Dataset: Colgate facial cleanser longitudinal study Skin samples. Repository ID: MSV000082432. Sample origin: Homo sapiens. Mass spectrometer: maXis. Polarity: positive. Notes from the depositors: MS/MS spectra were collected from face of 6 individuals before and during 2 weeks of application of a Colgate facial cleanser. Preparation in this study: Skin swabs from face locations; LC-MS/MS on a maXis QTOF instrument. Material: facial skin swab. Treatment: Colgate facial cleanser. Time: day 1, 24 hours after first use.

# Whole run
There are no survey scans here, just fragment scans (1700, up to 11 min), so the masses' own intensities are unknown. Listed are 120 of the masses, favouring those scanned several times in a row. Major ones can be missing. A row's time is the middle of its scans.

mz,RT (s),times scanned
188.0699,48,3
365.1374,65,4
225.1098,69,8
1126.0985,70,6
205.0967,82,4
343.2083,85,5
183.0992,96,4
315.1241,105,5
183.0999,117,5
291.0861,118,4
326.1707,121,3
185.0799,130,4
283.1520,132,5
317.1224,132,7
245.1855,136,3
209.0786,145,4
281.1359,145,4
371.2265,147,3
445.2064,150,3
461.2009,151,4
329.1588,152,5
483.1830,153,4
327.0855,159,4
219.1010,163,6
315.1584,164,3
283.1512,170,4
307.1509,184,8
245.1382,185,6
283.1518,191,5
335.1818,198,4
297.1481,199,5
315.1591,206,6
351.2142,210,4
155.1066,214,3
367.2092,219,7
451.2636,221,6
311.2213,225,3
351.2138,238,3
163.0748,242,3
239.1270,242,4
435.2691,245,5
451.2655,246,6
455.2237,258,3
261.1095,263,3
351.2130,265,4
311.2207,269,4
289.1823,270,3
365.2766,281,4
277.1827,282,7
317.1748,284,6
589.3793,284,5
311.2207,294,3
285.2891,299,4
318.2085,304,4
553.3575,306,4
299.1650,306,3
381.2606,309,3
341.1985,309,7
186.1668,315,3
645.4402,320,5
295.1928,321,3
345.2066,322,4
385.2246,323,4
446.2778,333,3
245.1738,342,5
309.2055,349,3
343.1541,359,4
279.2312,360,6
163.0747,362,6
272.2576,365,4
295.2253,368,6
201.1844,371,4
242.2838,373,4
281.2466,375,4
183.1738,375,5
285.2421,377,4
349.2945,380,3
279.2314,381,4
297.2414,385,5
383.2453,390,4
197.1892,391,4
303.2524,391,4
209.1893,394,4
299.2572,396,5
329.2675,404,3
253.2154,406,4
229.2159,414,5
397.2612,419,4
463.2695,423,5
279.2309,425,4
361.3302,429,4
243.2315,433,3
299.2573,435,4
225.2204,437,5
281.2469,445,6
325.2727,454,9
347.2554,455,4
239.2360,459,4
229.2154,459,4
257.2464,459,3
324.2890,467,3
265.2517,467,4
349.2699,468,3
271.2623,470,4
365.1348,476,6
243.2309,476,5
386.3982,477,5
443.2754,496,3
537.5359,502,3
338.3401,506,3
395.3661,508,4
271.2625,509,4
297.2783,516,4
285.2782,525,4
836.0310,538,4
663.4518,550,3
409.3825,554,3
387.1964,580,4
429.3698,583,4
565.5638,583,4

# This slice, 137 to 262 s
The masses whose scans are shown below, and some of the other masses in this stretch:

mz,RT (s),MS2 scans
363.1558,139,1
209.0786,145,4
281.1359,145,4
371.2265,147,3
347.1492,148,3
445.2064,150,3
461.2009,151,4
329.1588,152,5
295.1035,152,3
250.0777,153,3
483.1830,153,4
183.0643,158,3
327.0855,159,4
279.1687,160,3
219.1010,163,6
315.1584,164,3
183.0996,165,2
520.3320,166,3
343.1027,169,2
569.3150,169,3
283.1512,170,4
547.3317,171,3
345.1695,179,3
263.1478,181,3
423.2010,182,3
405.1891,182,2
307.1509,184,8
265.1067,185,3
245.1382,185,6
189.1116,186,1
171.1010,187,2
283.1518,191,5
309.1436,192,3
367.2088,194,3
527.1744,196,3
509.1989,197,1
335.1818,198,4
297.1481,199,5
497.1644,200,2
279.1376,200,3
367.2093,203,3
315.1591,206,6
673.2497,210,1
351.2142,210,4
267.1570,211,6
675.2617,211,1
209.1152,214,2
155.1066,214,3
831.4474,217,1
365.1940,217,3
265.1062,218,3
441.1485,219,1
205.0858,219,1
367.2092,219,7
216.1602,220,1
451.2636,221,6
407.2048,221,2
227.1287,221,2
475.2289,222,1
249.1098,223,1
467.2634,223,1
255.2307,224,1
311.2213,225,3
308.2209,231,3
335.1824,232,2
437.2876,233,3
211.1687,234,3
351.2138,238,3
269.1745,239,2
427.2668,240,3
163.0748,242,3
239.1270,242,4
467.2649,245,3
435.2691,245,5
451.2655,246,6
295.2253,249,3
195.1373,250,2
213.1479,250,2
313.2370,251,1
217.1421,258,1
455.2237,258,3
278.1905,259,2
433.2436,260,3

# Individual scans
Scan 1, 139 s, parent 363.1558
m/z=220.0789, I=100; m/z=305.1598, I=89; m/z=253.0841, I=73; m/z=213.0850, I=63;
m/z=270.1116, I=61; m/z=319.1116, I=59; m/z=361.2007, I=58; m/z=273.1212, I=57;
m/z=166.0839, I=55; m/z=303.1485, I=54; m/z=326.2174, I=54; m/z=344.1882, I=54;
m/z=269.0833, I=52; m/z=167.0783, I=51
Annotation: Unknown.

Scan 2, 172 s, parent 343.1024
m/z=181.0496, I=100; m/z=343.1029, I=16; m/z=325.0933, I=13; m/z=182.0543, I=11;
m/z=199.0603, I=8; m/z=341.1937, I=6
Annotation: Composition C15H19O9+; not identified further. Estimated probability 0.99.
Peak assignments:
- 181.0496: C9H9O4+
- 199.0603: C9H11O5+
- 325.0933: C15H17O8+ (loss of H2O)
- 343.1029: C15H19O9+ (precursor)

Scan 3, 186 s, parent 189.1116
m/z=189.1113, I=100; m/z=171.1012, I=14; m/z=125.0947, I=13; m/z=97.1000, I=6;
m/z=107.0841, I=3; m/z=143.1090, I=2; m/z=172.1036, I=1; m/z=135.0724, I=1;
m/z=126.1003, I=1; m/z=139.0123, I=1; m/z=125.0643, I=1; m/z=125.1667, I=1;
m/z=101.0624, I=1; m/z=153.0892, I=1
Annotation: Level 2: Azelaic acid | C9H16O4 | [M+H]+ | O=C(O)CCCCCCCC(=O)O In shorthand, FA 9:1;O2. No standard was run, so an isomer is possible. Compound class: Lipids and lipid-like molecules / Fatty Acyls.
Peak assignments:
- 97.1000: C7H13+ (loss of C2H4O4)
- 107.0841: C8H11+
- 125.0947: C8H13O+ (loss of CH2O2 + H2O)
- 171.1012: C9H15O3+ (loss of H2O)
- 189.1113: C9H17O4+ (precursor)

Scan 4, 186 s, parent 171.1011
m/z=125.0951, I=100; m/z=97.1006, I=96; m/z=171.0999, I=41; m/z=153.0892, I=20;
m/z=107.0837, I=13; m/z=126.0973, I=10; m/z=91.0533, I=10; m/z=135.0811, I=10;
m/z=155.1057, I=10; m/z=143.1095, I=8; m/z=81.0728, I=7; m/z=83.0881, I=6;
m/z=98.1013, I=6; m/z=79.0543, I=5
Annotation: Appears at about the same time as scan 3, and together they fit one molecule, C9H16O4, as [M+H]+ there and [M+H-H2O]+ here. That would make the ion C9H15O3+.
Peak assignments:
- 79.0543: C6H7+ (loss of C3H8O3)
- 91.0533: C7H7+
- 97.1006: C7H13+ (loss of C2H2O3)
- 125.0951: C8H13O+ (loss of CH2O2)
- 135.0811: C9H11O+ (loss of 2 H2O)
- 171.0999: C9H15O3+ (precursor)

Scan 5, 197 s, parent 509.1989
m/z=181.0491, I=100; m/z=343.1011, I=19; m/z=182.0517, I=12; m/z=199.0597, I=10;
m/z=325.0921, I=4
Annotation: Likely formula C25H32O11 ([M+H]+, ion C25H33O11+). Estimated probability 0.98.
Peak assignments:
- 181.0491: C9H9O4+
- 199.0597: C9H11O5+
- 325.0921: C15H17O8+
- 343.1011: C15H19O9+

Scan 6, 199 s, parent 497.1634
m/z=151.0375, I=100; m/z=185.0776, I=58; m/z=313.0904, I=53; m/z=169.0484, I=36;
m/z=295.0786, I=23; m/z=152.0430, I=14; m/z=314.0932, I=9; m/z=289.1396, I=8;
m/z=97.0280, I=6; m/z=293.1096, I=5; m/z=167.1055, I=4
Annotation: Likely formula C23H28O12 ([M+H]+, ion C23H29O12+). Estimated probability 0.96. Class: Tannins.
Chance of each structure for C23H28O12 [M+H]+:
- COc1cc(C(=O)OCC2OC(Oc3cc(OC)c(OC)c(OC)c3)C(O)C(O)C2O)ccc1O, p=44%
- none of these, p=56%
Peak assignments:
- 97.0280: C5H5O2+
- 151.0375: C8H7O3+
- 167.1055: C10H15O2+
- 169.0484: C8H9O4+
- 295.0786: C14H15O7+
- 313.0904: C14H17O8+

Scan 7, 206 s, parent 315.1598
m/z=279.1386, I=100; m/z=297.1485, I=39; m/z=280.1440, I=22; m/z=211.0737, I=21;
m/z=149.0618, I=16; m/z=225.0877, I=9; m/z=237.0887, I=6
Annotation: Composition C19H23O4+; not identified further. Estimated probability 1.00.
Peak assignments:
- 211.0737: C14H11O2+
- 237.0887: C16H13O2+
- 279.1386: C19H19O2+ (loss of 2 H2O)
- 297.1485: C19H21O3+ (loss of H2O)

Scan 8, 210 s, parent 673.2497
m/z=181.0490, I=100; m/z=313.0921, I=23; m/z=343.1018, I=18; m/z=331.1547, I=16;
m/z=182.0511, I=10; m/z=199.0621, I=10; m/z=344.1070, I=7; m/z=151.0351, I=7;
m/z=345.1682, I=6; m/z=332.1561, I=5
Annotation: Best ion formula, uncertain: C34H41O14+. Estimated probability 0.88. Class: Tannins.
Peak assignments:
- 181.0490: C9H9O4+
- 313.0921: C14H17O8+
- 331.1547: C19H23O5+
- 343.1018: C15H19O9+
- 345.1682: C20H25O5+

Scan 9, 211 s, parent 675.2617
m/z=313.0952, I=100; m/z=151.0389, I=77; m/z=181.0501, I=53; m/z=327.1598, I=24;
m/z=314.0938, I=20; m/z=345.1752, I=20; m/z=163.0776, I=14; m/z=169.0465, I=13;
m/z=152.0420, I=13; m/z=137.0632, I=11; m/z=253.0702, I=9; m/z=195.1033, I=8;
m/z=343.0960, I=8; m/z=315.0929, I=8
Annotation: Composition C34H43O14+; not identified further. Estimated probability 0.99. Class: Lignan glycosides.
Peak assignments:
- 151.0389: C8H7O3+
- 181.0501: C9H9O4+
- 253.0702: C12H13O6+
- 315.0929: C10H19O11+
- 327.1598: C20H23O4+
- 343.0960: C22H15O4+
- 345.1752: C13H29O10+

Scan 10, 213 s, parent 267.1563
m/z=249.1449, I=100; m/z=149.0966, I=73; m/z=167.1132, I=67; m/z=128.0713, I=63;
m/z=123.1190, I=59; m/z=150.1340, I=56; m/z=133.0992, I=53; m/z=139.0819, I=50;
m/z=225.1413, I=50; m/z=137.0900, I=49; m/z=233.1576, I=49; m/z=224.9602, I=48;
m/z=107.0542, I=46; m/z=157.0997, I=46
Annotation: Composition C15H23O4+; not identified further. This scan alone may not settle the call.

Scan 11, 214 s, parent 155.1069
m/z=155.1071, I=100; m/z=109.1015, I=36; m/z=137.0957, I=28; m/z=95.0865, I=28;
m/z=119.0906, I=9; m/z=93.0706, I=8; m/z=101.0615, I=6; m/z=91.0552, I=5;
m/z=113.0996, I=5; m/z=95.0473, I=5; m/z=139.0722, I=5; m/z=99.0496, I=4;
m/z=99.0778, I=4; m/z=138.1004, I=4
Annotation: Likely formula C9H14O2 ([M+H]+, ion C9H15O2+). Estimated probability 0.92. Class: Lactones. This scan alone may not settle the call.
Chance of each structure for C9H14O2 [M+H]+:
- Octahydrocoumarin, trans-(-)-, O=C1CCC2CCCCC2O1, p=30%
- 5-pent-1-enyloxolan-2-one, CCCC=CC1CCC(=O)O1, p=16%
- 5-(3-methylbut-1-enyl)oxolan-2-one, CC(C)C=CC1CCC(=O)O1, p=4%
- 5-(2,2-dimethylcyclopropyl)oxolan-2-one, CC1(C)CC1C1CCC(=O)O1, p=3%
- none of these, p=47%
Peak assignments:
- 91.0552: C7H7+
- 93.0706: C7H9+ (loss of C2H6O2)
- 95.0865: C7H11+ (loss of C2H4O2)
- 109.1015: C8H13+ (loss of CH2O2)
- 137.0957: C9H13O+ (loss of H2O)
- 155.1071: C9H15O2+ (precursor)

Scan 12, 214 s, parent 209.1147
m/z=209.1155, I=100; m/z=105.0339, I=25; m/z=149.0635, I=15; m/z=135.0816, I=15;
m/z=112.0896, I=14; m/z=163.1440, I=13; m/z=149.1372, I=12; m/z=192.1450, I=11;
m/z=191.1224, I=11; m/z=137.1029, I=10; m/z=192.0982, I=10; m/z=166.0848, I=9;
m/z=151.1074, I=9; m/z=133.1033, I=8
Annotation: Best ion formula, uncertain: C10H18NaO3+. This scan alone may not settle the call.

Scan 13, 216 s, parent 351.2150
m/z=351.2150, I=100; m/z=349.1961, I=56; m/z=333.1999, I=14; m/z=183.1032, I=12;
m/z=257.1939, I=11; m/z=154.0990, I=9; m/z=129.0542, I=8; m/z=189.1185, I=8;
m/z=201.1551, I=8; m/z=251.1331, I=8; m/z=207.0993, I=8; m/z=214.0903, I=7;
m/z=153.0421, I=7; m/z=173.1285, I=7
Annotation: Composition C20H31O5+; not identified further. This scan alone may not settle the call.

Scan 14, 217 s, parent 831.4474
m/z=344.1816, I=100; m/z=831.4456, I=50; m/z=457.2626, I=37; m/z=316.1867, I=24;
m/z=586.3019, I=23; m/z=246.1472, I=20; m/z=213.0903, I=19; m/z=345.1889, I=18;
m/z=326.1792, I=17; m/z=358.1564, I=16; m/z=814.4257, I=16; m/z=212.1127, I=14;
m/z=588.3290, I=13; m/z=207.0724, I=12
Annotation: Losses from the precursor: NH3 to 814.4257.

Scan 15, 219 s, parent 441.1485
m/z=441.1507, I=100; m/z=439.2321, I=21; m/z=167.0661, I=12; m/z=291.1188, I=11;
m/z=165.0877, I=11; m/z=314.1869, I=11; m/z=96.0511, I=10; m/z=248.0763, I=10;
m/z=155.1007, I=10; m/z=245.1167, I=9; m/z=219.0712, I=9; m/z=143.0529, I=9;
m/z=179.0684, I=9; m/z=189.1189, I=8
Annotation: Best ion formula, uncertain: C22H26NaO8+. This scan alone may not settle the call.

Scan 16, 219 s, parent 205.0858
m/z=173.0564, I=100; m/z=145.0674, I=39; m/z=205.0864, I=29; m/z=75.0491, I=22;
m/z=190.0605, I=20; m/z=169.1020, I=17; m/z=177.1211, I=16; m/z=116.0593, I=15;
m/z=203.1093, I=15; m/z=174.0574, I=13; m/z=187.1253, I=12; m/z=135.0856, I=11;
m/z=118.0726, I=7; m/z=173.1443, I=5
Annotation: Likely formula C12H12O3 ([M+H]+, ion C12H13O3+). Some main peaks are unassigned, so the spectrum may be mixed.

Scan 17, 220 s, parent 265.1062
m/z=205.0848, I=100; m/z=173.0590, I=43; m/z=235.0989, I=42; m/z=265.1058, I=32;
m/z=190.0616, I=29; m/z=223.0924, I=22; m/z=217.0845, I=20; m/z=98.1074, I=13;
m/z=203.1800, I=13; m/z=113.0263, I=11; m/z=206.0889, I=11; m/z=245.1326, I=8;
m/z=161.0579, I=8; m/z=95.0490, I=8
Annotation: Composition C14H17O5+; not identified further. This scan alone may not settle the call. Estimated probability 0.97.
Chance of each structure for C14H16O5 [M+H]+:
- COC(=O)C1=C(O)CCc2c1ccc(OC)c2OC, p=12%
- 2-(3,4-dimethoxyphenyl)-4-methoxy-2,3-dihydropyran-6-one, COC1=CC(=O)OC(c2ccc(OC)c(OC)c2)C1, p=3%
- none of these, p=85%
Peak assignments:
- 95.0490: C6H7O+
- 173.0590: C11H9O2+ (loss of C3H8O3)
- 205.0848: C12H13O3+ (loss of C2H4O2)
- 217.0845: C13H13O3+ (loss of CH4O2)
- 265.1058: C14H17O5+ (precursor)

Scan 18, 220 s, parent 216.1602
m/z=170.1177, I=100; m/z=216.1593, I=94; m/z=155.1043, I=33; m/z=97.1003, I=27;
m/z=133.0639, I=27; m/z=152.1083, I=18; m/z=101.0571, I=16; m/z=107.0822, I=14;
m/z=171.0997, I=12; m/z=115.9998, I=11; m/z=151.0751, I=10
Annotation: Likely formula C11H21NO3 ([M+H]+, ion C11H22NO3+).

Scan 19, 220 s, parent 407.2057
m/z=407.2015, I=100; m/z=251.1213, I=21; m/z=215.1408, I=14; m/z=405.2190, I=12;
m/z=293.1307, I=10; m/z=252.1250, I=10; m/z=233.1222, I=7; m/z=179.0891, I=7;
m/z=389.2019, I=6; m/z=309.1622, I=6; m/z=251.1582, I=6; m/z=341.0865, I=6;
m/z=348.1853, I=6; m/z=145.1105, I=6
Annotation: Unknown.

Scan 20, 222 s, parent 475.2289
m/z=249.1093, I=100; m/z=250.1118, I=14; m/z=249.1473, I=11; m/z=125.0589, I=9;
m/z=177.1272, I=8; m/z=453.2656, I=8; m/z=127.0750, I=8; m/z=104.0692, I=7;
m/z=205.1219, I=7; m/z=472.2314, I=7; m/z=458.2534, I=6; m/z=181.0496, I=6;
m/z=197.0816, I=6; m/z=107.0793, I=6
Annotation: Best ion formula, uncertain: C24H36NaO8+. Estimated probability 0.60.
Peak assignments:
- 125.0589: C7H9O2+
- 127.0750: C7H11O2+
- 177.1272: C12H17O+
- 181.0496: C9H9O4+
- 197.0816: C10H13O4+
- 205.1219: C13H17O2+
- 249.1093: C12H18NaO4+

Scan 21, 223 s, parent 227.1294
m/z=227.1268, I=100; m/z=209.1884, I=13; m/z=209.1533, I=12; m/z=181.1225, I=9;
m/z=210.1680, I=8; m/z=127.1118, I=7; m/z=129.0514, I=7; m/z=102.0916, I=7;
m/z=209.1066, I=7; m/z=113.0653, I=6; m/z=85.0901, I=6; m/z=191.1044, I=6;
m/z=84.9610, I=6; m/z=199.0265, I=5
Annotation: Composition C12H19O4+; not identified further. This scan alone may not settle the call.

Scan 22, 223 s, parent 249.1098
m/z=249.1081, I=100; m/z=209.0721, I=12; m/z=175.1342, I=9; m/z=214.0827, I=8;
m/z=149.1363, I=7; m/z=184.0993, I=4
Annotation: Best ion formula, uncertain: C12H18NaO4+. This scan alone may not settle the call.

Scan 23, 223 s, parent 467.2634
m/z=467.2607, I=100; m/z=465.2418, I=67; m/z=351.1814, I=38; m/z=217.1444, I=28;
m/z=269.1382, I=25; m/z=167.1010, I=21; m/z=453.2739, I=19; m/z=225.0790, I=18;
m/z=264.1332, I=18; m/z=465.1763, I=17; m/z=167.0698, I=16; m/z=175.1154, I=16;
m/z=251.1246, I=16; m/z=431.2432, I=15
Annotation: Losses from the precursor: 2 H2O to 431.2432.

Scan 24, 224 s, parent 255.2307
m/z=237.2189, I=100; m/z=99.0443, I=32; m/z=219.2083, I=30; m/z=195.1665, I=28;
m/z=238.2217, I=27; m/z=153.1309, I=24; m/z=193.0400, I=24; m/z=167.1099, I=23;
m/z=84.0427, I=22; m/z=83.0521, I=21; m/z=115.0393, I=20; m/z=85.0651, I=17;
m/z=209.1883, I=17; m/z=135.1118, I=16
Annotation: Likely formula C16H30O2 ([M+H]+, ion C16H31O2+).

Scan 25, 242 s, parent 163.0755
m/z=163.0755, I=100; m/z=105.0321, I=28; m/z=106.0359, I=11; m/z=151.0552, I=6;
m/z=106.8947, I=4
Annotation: Likely formula C10H10O2 ([M+H]+, ion C10H11O2+). Estimated probability 0.95.
Peak assignments:
- 105.0321: C7H5O+ (loss of C3H6O)
- 163.0755: C10H11O2+ (precursor)

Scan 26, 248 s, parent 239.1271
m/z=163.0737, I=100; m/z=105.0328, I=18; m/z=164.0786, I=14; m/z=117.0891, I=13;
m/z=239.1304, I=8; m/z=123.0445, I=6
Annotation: Likely formula C13H18O4 ([M+H]+, ion C13H19O4+). Estimated probability 0.99. Class: Benzene and substituted derivatives.
Peak assignments:
- 105.0328: C7H5O+
- 123.0445: C7H7O2+
- 163.0737: C10H11O2+ (loss of C3H8O2)

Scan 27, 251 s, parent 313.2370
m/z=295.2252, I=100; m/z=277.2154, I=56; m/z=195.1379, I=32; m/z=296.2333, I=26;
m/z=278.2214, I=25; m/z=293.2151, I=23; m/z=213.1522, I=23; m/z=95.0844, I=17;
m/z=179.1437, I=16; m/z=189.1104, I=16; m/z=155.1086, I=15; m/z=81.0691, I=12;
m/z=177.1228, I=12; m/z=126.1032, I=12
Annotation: Composition C18H33O4+; not identified further. Estimated probability 0.97.
Peak assignments:
- 81.0691: C6H9+
- 95.0844: C7H11+
- 179.1437: C12H19O+
- 189.1104: C9H17O4+
- 195.1379: C12H19O2+
- 277.2154: C18H29O2+ (loss of 2 H2O)
- 295.2252: C18H31O3+ (loss of H2O)

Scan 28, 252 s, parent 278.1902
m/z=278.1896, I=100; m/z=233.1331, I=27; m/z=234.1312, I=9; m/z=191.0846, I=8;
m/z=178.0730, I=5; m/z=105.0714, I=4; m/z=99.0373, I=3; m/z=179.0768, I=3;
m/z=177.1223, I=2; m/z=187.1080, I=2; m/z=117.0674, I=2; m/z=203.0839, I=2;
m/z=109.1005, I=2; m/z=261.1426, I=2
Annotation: Composition C20H24N+; not identified further. Estimated probability 1.00.
Peak assignments:
- 109.1005: C8H13+
- 191.0846: C15H11+ (loss of C5H13N)
- 233.1331: C18H17+ (loss of C2H7N)
- 278.1896: C20H24N+ (precursor)

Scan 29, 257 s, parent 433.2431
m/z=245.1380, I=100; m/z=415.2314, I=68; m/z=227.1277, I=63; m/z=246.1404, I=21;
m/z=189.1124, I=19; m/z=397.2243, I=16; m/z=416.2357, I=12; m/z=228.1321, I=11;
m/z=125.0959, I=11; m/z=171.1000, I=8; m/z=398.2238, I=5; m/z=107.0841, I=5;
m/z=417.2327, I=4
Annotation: Best ion formula, uncertain: C21H37O9+.
Peak assignments:
- 107.0841: C8H11+
- 125.0959: C8H13O+
- 171.1000: C9H15O3+
- 189.1124: C9H17O4+
- 227.1277: C12H19O4+
- 245.1380: C12H21O5+
- 397.2243: C21H33O7+ (loss of 2 H2O)
- 415.2314: C21H35O8+ (loss of H2O)

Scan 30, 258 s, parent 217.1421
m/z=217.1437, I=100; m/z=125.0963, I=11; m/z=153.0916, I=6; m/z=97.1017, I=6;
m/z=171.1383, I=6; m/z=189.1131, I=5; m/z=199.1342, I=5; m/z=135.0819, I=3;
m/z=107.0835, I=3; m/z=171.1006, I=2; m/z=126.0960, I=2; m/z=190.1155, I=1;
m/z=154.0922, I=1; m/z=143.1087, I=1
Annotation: Composition C11H21O4+; not identified further. Estimated probability 1.00.
Peak assignments:
- 97.1017: C7H13+
- 125.0963: C8H13O+ (loss of C3H8O3)
- 153.0916: C9H13O2+
- 171.1006: C9H15O3+ (loss of C2H6O)
- 171.1383: C10H19O2+ (loss of CH2O2)
- 189.1131: C9H17O4+ (loss of C2H4)
- 199.1342: C11H19O3+ (loss of H2O)
- 217.1437: C11H21O4+ (precursor)

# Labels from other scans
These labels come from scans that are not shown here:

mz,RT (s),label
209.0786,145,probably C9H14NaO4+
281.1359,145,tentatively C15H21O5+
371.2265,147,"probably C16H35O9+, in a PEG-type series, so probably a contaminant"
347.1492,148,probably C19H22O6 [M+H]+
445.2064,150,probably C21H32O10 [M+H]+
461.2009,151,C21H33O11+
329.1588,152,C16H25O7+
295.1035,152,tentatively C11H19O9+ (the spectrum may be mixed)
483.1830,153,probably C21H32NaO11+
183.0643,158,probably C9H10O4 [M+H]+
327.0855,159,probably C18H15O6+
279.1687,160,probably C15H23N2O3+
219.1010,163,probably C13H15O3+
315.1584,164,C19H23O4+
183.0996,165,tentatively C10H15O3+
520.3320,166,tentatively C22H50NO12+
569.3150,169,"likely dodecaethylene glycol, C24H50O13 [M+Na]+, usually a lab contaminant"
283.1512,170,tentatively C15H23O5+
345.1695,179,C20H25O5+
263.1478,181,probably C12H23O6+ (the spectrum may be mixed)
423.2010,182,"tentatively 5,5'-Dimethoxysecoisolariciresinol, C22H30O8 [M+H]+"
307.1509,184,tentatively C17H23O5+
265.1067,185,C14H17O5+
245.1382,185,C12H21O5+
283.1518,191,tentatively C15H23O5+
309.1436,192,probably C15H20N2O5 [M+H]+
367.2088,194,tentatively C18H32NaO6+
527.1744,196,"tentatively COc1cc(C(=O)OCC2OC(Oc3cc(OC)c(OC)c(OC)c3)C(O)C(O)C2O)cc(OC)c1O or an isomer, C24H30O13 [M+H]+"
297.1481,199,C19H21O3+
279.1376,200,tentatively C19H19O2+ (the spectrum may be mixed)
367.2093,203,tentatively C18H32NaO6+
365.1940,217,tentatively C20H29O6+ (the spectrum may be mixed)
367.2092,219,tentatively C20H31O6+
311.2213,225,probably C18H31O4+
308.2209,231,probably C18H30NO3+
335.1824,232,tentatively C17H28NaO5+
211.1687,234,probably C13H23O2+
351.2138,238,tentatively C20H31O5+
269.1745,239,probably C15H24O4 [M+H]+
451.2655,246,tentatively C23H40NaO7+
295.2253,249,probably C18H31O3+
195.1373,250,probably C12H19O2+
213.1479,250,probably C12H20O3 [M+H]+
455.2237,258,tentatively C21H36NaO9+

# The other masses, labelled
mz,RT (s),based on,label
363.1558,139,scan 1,unknown
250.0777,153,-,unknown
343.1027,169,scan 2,C15H19O9+
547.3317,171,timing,"probably [M+H]+ of the molecule that gives 569.3150 (likely dodecaethylene glycol), usually a lab contaminant"
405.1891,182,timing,"probably [M+H-H2O]+ of the molecule that gives 423.2010 (tentatively 5,5'-Dimethoxysecoisolariciresinol)"
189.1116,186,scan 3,"putatively Azelaic acid, C9H16O4 [M+H]+"
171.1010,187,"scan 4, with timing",probably [M+H-H2O]+ of the molecule that gives 189.1116 (putatively Azelaic acid)
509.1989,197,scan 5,probably C25H32O11 [M+H]+
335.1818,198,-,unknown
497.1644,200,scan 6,probably C23H28O12 [M+H]+
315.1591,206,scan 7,C19H23O4+
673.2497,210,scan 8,tentatively C34H41O14+
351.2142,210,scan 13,probably C20H31O5+
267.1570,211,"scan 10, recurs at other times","probably C15H23O4+ (perhaps background, or a peak's tail)"
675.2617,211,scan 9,C34H43O14+
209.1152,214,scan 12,tentatively C10H18NaO3+
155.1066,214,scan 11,probably C9H14O2 [M+H]+
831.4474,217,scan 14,unknown
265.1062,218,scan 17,probably C14H17O5+
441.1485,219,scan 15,tentatively C22H26NaO8+
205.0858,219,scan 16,probably C12H12O3 [M+H]+ (the spectrum may be mixed)
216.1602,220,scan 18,probably C11H21NO3 [M+H]+
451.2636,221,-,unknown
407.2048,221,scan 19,unknown
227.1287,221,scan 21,probably C12H19O4+
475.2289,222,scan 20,tentatively C24H36NaO8+
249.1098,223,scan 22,tentatively C12H18NaO4+
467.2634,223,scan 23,unknown
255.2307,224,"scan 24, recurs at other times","probably C16H30O2 [M+H]+ (perhaps background, or a peak's tail)"
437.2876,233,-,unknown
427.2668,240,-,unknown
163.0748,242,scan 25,probably C10H10O2 [M+H]+
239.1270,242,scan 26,probably C13H18O4 [M+H]+
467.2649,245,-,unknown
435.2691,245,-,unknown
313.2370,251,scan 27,C18H33O4+
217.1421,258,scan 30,C11H21O4+
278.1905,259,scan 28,C20H24N+
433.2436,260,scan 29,tentatively C21H37O9+

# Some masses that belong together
- At 169 s, 2 masses probably come from one molecule, likely dodecaethylene glycol (C24H50O13), usually a lab contaminant: 569.3150 [M+Na]+ and 547.3317 [M+H]+.
- At 182 s, 2 masses probably come from one molecule, tentatively 5,5'-Dimethoxysecoisolariciresinol (C22H30O8): 423.2010 [M+H]+ and 405.1891 [M+H-H2O]+.
- At 186 s, 2 masses probably come from one molecule, putatively Azelaic acid (C9H16O4): 189.1116 [M+H]+ and 171.1010 [M+H-H2O]+.